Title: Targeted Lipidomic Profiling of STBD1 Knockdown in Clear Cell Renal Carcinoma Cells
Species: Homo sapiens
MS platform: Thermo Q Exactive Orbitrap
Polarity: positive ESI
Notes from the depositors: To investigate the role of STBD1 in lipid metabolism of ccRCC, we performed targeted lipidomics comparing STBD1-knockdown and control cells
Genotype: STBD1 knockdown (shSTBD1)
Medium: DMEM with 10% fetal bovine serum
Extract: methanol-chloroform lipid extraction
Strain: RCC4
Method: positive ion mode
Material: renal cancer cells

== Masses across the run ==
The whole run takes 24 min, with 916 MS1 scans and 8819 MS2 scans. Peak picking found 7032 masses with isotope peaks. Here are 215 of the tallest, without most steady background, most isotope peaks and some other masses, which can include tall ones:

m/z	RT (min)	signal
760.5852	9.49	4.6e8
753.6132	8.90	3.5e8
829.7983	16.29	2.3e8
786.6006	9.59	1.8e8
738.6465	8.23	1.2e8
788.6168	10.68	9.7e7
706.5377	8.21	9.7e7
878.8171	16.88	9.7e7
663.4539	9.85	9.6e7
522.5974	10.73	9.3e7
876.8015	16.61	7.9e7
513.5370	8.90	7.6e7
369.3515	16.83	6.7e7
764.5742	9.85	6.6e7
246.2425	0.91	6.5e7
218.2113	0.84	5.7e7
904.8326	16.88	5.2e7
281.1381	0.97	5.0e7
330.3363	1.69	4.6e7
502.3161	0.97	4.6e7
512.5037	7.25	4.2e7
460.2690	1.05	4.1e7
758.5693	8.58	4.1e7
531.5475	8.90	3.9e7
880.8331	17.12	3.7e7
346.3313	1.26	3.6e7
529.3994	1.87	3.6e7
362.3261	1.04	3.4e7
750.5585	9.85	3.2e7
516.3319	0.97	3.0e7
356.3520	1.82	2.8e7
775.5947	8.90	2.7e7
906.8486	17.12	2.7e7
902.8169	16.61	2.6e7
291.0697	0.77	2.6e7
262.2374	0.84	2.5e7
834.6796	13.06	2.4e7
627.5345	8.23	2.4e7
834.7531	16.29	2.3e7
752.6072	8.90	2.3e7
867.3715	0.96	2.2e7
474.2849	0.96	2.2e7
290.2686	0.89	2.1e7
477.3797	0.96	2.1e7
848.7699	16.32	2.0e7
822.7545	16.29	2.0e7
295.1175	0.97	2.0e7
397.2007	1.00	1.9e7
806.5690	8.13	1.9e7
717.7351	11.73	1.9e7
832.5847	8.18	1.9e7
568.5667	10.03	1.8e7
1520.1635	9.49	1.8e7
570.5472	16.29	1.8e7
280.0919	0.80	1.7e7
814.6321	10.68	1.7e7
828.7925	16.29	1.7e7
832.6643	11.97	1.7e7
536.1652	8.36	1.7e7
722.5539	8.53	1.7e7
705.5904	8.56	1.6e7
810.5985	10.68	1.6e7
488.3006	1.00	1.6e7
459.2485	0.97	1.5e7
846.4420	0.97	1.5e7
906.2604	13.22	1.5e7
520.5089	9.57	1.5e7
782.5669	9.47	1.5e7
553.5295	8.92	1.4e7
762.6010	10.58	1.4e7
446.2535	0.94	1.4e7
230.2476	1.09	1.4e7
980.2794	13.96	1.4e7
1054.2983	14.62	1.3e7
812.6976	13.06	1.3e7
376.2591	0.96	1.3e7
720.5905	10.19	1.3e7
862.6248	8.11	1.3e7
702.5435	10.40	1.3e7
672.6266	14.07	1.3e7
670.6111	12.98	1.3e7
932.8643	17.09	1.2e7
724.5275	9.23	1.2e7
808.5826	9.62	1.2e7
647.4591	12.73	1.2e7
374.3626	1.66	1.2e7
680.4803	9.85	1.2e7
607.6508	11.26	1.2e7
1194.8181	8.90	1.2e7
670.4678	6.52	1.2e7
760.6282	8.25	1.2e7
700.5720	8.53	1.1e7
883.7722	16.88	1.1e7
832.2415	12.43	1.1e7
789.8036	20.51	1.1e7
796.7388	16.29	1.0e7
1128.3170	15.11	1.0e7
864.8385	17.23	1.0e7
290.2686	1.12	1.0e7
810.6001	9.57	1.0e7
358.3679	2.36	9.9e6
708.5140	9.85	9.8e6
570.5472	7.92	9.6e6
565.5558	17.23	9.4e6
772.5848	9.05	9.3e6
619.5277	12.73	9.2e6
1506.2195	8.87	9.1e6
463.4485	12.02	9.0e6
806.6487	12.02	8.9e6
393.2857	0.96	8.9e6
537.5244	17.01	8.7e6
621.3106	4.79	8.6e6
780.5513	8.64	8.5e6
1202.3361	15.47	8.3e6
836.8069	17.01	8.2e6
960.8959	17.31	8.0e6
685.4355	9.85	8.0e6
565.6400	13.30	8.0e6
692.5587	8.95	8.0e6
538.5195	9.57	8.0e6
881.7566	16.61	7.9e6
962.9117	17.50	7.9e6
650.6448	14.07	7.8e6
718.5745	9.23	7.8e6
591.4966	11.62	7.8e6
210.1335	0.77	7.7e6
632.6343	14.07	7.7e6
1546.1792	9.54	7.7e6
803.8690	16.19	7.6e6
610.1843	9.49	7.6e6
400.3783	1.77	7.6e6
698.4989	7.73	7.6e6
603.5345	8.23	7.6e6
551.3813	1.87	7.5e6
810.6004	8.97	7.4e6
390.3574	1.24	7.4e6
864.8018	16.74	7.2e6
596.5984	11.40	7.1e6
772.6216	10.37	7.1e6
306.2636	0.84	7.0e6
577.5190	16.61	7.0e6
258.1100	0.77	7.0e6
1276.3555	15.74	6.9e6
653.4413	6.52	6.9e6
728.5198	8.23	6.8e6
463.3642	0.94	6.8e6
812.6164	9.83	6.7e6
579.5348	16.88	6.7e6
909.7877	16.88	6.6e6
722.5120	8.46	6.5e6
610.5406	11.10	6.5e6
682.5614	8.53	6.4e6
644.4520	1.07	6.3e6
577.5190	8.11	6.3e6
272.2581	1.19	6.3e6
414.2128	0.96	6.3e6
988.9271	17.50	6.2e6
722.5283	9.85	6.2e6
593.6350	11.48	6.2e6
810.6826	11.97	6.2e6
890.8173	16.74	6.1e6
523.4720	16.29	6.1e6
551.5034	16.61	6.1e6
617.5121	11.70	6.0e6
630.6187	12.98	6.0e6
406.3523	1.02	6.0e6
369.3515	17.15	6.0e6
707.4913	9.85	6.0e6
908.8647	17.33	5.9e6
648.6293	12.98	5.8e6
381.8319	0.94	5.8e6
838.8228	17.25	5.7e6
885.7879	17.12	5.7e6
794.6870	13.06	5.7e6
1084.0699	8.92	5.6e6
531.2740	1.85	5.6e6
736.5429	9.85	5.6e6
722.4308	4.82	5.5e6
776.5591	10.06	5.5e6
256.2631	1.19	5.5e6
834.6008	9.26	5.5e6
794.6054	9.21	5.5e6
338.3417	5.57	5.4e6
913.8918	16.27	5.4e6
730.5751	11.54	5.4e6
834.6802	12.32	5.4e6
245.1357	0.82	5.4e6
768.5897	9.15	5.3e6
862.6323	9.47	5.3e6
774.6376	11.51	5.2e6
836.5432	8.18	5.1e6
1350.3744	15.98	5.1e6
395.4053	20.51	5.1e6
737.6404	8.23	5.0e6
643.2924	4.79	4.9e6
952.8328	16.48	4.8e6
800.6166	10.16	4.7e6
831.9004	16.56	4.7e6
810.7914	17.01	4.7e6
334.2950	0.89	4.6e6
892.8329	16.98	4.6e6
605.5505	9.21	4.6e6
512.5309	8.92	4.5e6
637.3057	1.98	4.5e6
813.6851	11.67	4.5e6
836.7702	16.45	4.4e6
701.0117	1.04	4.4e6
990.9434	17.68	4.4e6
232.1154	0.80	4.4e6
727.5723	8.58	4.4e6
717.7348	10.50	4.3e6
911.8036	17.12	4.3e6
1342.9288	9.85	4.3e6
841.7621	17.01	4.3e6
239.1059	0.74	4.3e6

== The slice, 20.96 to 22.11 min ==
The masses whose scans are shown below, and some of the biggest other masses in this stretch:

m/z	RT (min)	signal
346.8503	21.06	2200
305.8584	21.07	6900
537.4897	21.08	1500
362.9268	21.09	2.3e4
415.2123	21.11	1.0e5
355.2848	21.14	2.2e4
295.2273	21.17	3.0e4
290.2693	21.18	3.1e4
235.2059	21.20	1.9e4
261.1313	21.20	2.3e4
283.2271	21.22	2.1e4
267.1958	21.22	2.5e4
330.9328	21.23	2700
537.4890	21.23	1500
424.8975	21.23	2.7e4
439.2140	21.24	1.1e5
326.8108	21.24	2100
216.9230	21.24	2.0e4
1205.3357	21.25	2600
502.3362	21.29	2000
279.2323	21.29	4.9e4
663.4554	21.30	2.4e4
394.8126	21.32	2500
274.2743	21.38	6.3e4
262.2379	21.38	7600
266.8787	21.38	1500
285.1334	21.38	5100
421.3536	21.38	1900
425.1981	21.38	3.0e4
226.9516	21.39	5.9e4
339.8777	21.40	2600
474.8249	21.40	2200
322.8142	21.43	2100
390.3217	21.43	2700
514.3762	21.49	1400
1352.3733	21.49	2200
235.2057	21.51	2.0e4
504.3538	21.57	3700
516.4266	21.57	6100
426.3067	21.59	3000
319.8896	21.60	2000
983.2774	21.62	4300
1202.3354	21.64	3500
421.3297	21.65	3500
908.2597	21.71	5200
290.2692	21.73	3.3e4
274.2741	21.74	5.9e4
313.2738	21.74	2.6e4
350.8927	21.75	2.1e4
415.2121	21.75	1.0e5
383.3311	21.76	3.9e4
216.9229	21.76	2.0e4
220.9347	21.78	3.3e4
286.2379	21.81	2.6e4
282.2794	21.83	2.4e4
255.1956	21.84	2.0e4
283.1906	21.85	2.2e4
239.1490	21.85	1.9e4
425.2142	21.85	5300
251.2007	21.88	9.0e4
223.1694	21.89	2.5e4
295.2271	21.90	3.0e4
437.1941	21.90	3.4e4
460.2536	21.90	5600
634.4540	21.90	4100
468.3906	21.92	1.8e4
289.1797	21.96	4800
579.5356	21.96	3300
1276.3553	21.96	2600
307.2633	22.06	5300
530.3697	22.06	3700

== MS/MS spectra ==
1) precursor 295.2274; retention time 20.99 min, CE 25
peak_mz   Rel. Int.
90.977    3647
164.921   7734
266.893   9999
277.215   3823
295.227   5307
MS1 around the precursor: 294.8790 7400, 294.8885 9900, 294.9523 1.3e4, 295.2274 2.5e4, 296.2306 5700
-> Ion formula probably C18H31O3+. This scan alone may not settle the call. Much of the strong signal is not assigned to this ion. The spectrum may be mixed.

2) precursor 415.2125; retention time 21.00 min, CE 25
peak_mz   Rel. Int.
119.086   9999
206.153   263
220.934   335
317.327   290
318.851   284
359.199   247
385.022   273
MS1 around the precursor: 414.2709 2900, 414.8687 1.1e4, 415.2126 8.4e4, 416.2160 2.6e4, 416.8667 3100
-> Ion formula probably C24H31O6+. This scan alone may not settle the call.
Fragment ions:
119.086 C9H11+
Ranked candidates:
Schizandrin, COc1cc2c(c(OC)c1OC)-c1c(cc(OC)c(OC)c1OC)CC(C)(O)C(C)C2 as [M+H-H2O]+ 12%
Dimethyldibenzylidene sorbitol, Cc1ccc(C2OC3COC(c4ccc(C)c(C)c4)OC3C(C(O)CO)O2)cc1C as [M+H]+ 6%
CCc1ccc(C2OC3COC(c4ccc(CC)cc4)OC3C(C(O)CO)O2)cc1 as [M+H]+ 4%
other 78%

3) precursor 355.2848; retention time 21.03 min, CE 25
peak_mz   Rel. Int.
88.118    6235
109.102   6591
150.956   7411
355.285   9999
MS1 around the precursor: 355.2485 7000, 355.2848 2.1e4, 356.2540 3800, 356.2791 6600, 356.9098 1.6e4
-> Ion formula probably C21H39O4+.

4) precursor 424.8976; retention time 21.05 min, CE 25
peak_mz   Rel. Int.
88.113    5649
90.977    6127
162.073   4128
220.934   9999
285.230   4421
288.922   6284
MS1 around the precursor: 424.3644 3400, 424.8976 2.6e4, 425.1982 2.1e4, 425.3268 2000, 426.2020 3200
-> Reads as inorganic or metal-containing ion. The spectrum may be mixed.

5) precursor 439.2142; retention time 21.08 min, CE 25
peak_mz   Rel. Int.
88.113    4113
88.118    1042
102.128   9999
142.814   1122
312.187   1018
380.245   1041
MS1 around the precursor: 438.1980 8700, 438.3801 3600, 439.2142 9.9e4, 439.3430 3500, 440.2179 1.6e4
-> By mass alone: 102.128 C6H16N+, 88.113 C5H14N+. Ranked ion formulas (unconfirmed): C26H32ClN2O2+ 0.09.

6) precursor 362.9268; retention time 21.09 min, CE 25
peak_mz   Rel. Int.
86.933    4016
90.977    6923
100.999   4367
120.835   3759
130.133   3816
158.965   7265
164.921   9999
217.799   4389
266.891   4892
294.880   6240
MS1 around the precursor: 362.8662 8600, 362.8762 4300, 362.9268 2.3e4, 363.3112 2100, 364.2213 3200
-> Reads as salt cluster ion.

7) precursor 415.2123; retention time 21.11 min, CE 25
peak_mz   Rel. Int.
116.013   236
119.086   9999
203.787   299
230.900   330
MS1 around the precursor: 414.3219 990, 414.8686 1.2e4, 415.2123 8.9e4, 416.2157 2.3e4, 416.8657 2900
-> Ion formula probably C24H31O6+. This scan alone may not settle the call.
Fragment ions:
119.086 C9H11+
Ranked candidates:
Schizandrin, COc1cc2c(c(OC)c1OC)-c1c(cc(OC)c(OC)c1OC)CC(C)(O)C(C)C2 as [M+H-H2O]+ 12%
Dimethyldibenzylidene sorbitol, Cc1ccc(C2OC3COC(c4ccc(C)c(C)c4)OC3C(C(O)CO)O2)cc1C as [M+H]+ 6%
CCc1ccc(C2OC3COC(c4ccc(CC)cc4)OC3C(C(O)CO)O2)cc1 as [M+H]+ 4%
other 78%

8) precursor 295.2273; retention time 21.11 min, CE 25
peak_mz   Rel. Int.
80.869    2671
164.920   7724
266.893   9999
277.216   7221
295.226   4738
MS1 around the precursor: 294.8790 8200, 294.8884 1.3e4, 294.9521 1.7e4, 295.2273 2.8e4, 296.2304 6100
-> Ion formula probably C18H31O3+. Much of the strong signal is not assigned to this ion. The spectrum may be mixed.

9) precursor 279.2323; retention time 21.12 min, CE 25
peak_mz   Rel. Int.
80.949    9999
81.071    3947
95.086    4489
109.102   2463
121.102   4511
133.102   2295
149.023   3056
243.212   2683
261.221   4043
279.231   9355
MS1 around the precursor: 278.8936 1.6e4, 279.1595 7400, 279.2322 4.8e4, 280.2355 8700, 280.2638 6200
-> Precursor loses 2 H2O to 243.212. By mass alone: 133.102 C10H13+, 121.102 C9H13+, 109.102 C8H13+, 95.086 C7H11+, 81.071 C6H9+.

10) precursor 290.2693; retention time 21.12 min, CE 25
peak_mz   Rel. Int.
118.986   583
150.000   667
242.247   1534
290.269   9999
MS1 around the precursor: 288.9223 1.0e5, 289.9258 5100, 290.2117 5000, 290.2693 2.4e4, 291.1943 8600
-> Ion formula probably C16H36NO3+.

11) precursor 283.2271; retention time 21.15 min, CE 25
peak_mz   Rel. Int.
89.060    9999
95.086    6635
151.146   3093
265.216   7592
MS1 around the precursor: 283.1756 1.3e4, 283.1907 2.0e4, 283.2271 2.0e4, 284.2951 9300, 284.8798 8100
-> The ion is C17H31O3+.
Fragment ions:
95.086 C7H11+

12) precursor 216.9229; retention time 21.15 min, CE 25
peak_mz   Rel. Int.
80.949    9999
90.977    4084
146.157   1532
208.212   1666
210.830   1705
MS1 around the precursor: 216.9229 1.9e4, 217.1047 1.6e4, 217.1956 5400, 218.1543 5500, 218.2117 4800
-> Reads as inorganic or metal-containing ion. The spectrum may be mixed.

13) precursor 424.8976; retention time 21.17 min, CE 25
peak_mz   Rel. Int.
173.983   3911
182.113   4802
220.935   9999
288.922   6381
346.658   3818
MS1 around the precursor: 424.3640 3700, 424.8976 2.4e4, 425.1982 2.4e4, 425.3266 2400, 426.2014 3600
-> Reads as inorganic or metal-containing ion. The spectrum may be mixed.

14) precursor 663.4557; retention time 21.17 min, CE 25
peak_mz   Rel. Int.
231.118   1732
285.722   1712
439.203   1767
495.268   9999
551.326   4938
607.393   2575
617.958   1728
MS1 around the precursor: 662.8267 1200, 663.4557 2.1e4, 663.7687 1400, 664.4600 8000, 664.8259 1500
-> Ion formula probably C42H64O4P+. This scan alone may not settle the call.
Fragment ions:
607.393 C38H56O4P+
495.268 C30H40O4P+
231.118 C18H15+
Ranked candidates for C42H63O4P [M+H]+:
Tris(2,4-di-tert-butylphenyl)phosphate, CC(C)(C)c1ccc(OP(=O)(Oc2ccc(C(C)(C)C)cc2C(C)(C)C)Oc2ccc(C(C)(C)C)cc2C(C)(C)C)c(C(C)(C)C)c1 20%
other 80%

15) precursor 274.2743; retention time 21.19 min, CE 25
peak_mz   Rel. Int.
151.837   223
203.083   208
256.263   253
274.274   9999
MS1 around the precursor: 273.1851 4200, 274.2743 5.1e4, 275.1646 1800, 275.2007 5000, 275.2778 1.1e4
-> Ion formula probably C16H36NO2+. This scan alone may not settle the call.

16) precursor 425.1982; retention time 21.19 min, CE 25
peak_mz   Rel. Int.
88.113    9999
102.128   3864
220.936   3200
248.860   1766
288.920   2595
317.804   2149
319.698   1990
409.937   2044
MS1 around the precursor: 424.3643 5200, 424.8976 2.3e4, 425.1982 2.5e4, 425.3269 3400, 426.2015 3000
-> By mass alone: 102.128 C6H16N+, 88.113 C5H14N+. The spectrum may be mixed.

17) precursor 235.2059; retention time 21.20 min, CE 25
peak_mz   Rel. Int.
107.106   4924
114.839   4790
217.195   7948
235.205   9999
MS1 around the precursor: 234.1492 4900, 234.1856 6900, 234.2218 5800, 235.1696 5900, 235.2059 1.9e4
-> Ion formula probably C16H27O+.

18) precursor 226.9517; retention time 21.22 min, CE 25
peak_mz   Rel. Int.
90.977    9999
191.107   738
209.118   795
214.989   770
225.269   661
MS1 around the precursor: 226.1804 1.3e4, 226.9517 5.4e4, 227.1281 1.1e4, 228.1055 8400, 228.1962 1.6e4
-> Reads as salt cluster ion.

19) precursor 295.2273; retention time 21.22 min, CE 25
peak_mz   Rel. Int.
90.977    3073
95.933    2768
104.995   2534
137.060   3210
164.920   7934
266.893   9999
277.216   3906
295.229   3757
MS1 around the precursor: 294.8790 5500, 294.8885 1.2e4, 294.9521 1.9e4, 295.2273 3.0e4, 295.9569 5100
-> Ion formula probably C18H31O3+. This scan alone may not settle the call. Much of the strong signal is not assigned to this ion. The spectrum may be mixed.

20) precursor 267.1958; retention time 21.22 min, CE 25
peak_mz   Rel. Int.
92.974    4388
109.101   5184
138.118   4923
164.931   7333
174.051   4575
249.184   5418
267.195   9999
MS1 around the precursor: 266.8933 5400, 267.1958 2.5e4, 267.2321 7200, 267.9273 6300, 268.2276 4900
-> Ion formula probably C16H27O3+. This scan alone may not settle the call.

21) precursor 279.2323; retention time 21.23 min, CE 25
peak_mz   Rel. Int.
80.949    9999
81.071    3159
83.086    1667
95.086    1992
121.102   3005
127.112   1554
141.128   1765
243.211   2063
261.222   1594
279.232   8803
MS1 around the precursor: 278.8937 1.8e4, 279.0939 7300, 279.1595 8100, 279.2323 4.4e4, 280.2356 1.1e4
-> The ion is C18H31O2+. The spectrum may be mixed.
Fragment ions:
279.232 precursor
261.222 C18H29O+
141.128 C9H17O+
127.112 C8H15O+
121.102 C9H13+
95.086 C7H11+
83.086 C6H11+
81.071 C6H9+

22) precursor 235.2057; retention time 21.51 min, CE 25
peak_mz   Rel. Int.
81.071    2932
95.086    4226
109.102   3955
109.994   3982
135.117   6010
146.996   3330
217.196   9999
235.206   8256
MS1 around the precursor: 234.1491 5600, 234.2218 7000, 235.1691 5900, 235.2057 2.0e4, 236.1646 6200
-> The ion is C16H27O+.
Fragment ions:
235.206 precursor
217.196 C16H25+
135.117 C10H15+
109.102 C8H13+
95.086 C7H11+
81.071 C6H9+

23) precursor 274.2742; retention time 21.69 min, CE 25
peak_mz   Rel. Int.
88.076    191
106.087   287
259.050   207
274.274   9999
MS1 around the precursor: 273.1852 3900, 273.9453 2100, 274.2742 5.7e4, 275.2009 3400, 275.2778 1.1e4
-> The ion is C16H36NO2+.
Fragment ions:
274.274 precursor
106.087 C4H12NO2+
88.076 C4H10NO+

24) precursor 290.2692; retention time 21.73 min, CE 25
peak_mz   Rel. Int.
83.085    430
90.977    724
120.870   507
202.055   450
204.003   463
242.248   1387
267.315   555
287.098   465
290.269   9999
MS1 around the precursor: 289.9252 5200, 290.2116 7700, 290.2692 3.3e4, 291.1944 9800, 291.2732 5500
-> Ion formula probably C16H36NO3+.

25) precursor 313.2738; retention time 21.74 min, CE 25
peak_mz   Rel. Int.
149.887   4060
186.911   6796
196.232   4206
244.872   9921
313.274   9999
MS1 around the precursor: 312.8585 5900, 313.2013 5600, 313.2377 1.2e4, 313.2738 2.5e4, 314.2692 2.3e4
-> Ion formula probably C19H37O3+. This scan alone may not settle the call. Much of the strong signal is not assigned to this ion. The spectrum may be mixed.

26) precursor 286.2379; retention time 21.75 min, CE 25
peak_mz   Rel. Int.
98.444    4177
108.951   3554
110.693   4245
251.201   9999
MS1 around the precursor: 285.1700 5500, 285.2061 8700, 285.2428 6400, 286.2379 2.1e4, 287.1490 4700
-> The ion is C16H32NO3+. This scan alone may not settle the call. Much of the strong signal is not assigned to this ion.

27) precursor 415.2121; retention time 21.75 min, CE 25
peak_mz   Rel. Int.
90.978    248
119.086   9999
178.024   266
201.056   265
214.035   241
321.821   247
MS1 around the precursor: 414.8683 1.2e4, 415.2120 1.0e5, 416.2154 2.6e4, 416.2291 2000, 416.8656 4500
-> Ion formula probably C24H31O6+.
Fragment ions:
119.086 C9H11+
Ranked candidates:
Schizandrin, COc1cc2c(c(OC)c1OC)-c1c(cc(OC)c(OC)c1OC)CC(C)(O)C(C)C2 as [M+H-H2O]+ 47%
Dimethyldibenzylidene sorbitol, Cc1ccc(C2OC3COC(c4ccc(C)c(C)c4)OC3C(C(O)CO)O2)cc1C as [M+H]+ 6%
other 47%

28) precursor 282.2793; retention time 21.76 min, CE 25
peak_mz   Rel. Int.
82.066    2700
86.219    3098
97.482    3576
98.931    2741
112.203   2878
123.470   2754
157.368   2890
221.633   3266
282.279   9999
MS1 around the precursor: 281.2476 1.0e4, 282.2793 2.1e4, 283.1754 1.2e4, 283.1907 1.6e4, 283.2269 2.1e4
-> Ion formula probably C18H36NO+. This scan alone may not settle the call. Much of the strong signal is not assigned to this ion.

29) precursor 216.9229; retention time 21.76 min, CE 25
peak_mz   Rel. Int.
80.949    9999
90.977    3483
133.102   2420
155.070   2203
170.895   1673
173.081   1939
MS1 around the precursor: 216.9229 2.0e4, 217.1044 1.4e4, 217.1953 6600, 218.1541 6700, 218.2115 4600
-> Reads as salt cluster ion (C2H2O4ClNa4+). The spectrum may be mixed.

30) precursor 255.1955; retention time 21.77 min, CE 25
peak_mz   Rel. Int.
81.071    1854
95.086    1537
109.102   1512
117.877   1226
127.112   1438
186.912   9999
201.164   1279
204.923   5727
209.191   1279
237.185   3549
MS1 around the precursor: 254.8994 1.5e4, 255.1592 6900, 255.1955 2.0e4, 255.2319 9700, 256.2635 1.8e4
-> The ion is C15H27O3+. This ion alone may not settle the call. Much of the strong signal is not assigned to this ion. The spectrum may be mixed.

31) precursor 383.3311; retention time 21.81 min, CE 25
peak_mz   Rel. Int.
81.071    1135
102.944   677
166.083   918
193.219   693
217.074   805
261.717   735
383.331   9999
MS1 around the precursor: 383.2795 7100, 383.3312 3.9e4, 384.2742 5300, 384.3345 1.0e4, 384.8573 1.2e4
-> Ion formula probably C27H43O+.

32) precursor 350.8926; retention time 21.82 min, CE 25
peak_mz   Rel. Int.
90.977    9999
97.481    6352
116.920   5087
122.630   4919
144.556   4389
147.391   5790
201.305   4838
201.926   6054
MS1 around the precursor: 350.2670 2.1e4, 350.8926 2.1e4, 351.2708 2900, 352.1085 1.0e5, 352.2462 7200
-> Reads as inorganic or metal-containing ion. This scan alone may not settle the call.

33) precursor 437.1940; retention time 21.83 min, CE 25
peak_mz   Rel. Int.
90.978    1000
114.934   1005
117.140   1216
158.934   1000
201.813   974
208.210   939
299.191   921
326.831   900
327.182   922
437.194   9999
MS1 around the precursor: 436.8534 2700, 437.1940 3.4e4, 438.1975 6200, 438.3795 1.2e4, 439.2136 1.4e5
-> Ion formula probably C24H30NaO6+. This ion alone may not settle the call.

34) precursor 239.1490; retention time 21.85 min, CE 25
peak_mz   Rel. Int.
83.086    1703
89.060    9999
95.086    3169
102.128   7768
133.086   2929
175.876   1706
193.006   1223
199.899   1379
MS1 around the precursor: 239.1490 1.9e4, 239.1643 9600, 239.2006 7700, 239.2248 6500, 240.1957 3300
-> Tentatively pentaethylene glycol, OCCOCCOCCOCCOCCO (C10H22O6, [M+H]+). The spectrum may be mixed.
Fragment ions:
133.086 C6H13O3+
95.086 C7H11+
89.060 C4H9O2+
83.086 C6H11+
Ranked candidates for C10H22O6 [M+H]+:
pentaethylene glycol, OCCOCCOCCOCCOCCO 51%
other 49%

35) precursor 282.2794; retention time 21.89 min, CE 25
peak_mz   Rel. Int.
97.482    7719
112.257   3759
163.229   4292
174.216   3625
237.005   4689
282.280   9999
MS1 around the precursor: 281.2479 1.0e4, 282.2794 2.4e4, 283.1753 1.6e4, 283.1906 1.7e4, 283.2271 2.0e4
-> The ion is C18H36NO+. This scan alone may not settle the call. Much of the strong signal is not assigned to this ion.

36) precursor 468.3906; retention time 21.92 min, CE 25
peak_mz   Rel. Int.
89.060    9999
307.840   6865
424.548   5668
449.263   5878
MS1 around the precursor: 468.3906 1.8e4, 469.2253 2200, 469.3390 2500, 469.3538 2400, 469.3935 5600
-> Ion formula probably C24H54NO7+. This scan alone may not settle the call. Much of the strong signal is not assigned to this ion.

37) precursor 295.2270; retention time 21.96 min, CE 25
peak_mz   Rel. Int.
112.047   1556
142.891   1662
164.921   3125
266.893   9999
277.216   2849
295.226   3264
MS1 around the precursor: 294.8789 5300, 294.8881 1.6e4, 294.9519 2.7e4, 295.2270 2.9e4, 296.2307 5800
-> Ion formula probably C18H31O3+. Much of the strong signal is not assigned to this ion. The spectrum may be mixed.

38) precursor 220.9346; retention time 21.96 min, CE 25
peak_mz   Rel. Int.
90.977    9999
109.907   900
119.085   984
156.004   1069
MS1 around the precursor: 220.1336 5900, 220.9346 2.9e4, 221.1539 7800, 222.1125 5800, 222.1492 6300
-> Reads as inorganic or metal-containing ion.

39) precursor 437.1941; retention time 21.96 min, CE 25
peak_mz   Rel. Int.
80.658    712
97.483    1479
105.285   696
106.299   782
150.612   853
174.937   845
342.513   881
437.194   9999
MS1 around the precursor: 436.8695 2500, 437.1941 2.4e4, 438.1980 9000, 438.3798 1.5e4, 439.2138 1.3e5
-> Ion formula probably C24H30NaO6+. This ion alone may not settle the call.

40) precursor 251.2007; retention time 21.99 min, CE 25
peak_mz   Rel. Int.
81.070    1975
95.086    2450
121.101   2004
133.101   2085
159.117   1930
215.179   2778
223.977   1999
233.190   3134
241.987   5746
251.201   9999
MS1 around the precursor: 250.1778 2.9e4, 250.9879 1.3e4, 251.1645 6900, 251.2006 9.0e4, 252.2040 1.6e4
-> The ion is C16H27O2+.
Fragment ions:
251.201 precursor
133.101 C10H13+
121.101 C9H13+
95.086 C7H11+
81.070 C6H9+

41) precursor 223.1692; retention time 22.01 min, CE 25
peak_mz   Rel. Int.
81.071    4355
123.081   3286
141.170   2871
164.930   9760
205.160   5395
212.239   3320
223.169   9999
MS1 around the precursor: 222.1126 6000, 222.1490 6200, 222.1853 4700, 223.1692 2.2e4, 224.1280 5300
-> Ion formula probably C14H23O2+. The spectrum may be mixed.

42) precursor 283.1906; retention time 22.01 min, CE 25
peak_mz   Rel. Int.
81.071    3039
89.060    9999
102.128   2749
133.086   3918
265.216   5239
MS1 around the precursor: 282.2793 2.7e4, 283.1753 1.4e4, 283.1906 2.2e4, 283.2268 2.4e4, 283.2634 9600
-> Ion formula probably C16H27O4+. This scan alone may not settle the call. The spectrum may be mixed.
Fragment ions:
81.071 C6H9+

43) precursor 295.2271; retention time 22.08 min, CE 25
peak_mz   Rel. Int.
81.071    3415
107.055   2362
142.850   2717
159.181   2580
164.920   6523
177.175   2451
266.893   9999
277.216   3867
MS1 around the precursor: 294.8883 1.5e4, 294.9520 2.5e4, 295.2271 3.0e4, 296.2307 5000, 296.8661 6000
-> Ion formula probably C18H31O3+. Much of the strong signal is not assigned to this ion. The spectrum may be mixed.

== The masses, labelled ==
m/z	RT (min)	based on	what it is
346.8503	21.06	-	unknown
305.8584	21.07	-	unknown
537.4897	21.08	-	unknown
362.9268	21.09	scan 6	probably a salt cluster ion
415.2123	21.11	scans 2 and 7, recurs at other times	tentatively C24H31O6+ (perhaps background, or a peak's tail)
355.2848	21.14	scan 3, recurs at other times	tentatively C21H39O4+ (perhaps background, or a peak's tail)
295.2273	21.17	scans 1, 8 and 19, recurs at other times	tentatively C18H31O3+ (the spectrum may be mixed) (perhaps background, or a peak's tail)
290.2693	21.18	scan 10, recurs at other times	tentatively C16H36NO3+ (perhaps background, or a peak's tail)
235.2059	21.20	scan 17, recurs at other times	tentatively C16H27O+ (perhaps background, or a peak's tail)
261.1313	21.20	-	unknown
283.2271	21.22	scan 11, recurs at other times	C17H31O3+ (perhaps background, or a peak's tail)
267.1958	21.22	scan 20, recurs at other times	tentatively C16H27O3+ (perhaps background, or a peak's tail)
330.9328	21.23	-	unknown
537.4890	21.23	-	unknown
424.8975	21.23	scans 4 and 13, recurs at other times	probably an inorganic or metal-containing ion (perhaps background, or a peak's tail)
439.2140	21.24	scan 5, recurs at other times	unknown (perhaps background, or a peak's tail)
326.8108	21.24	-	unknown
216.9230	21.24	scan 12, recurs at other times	probably an inorganic or metal-containing ion (perhaps background, or a peak's tail)
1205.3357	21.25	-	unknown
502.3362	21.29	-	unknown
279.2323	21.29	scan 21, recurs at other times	C18H31O2+ (the spectrum may be mixed) (perhaps background, or a peak's tail)
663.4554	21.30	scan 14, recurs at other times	tentatively C42H64O4P+ (perhaps background, or a peak's tail)
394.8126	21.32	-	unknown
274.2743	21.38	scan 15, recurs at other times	tentatively C16H36NO2+ (perhaps background, or a peak's tail)
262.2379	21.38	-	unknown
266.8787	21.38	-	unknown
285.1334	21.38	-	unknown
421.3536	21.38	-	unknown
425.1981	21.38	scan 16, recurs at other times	unknown (perhaps background, or a peak's tail)
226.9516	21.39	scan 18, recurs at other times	probably a salt cluster ion (perhaps background, or a peak's tail)
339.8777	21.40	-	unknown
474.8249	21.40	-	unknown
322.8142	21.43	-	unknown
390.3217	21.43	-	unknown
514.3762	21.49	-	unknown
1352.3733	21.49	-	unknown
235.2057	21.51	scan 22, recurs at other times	C16H27O+ (perhaps background, or a peak's tail)
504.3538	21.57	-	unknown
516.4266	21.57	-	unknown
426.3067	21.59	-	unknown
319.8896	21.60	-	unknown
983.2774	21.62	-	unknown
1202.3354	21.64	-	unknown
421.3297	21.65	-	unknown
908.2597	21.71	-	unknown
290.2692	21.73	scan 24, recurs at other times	tentatively C16H36NO3+ (perhaps background, or a peak's tail)
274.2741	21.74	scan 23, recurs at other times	C16H36NO2+ (perhaps background, or a peak's tail)
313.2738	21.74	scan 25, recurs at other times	tentatively C19H37O3+ (the spectrum may be mixed) (perhaps background, or a peak's tail)
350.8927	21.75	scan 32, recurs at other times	probably an inorganic or metal-containing ion (perhaps background, or a peak's tail)
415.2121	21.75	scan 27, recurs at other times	tentatively C24H31O6+ (perhaps background, or a peak's tail)
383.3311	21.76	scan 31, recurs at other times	tentatively C27H43O+ (perhaps background, or a peak's tail)
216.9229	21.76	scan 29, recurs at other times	probably a salt cluster ion (perhaps background, or a peak's tail)
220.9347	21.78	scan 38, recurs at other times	probably an inorganic or metal-containing ion (perhaps background, or a peak's tail)
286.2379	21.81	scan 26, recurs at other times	probably C16H32NO3+ (the spectrum may be mixed) (perhaps background, or a peak's tail)
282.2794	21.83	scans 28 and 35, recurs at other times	tentatively C18H36NO+ (the spectrum may be mixed) (perhaps background, or a peak's tail)
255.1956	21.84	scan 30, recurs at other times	probably C15H27O3+ (the spectrum may be mixed) (perhaps background, or a peak's tail)
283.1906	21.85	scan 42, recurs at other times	tentatively C16H27O4+ (the spectrum may be mixed) (perhaps background, or a peak's tail)
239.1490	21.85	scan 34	tentatively pentaethylene glycol, C10H22O6 [M+H]+ (the spectrum may be mixed), usually a lab contaminant
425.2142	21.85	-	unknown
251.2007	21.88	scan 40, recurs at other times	C16H27O2+ (perhaps background, or a peak's tail)
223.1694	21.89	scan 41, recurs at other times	tentatively C14H23O2+ (the spectrum may be mixed) (perhaps background, or a peak's tail)
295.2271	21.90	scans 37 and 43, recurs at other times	tentatively C18H31O3+ (the spectrum may be mixed) (perhaps background, or a peak's tail)
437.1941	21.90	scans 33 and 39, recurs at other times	tentatively C24H30NaO6+ (perhaps background, or a peak's tail)
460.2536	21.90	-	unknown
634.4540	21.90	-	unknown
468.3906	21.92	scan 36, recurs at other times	tentatively C24H54NO7+ (the spectrum may be mixed) (perhaps background, or a peak's tail)
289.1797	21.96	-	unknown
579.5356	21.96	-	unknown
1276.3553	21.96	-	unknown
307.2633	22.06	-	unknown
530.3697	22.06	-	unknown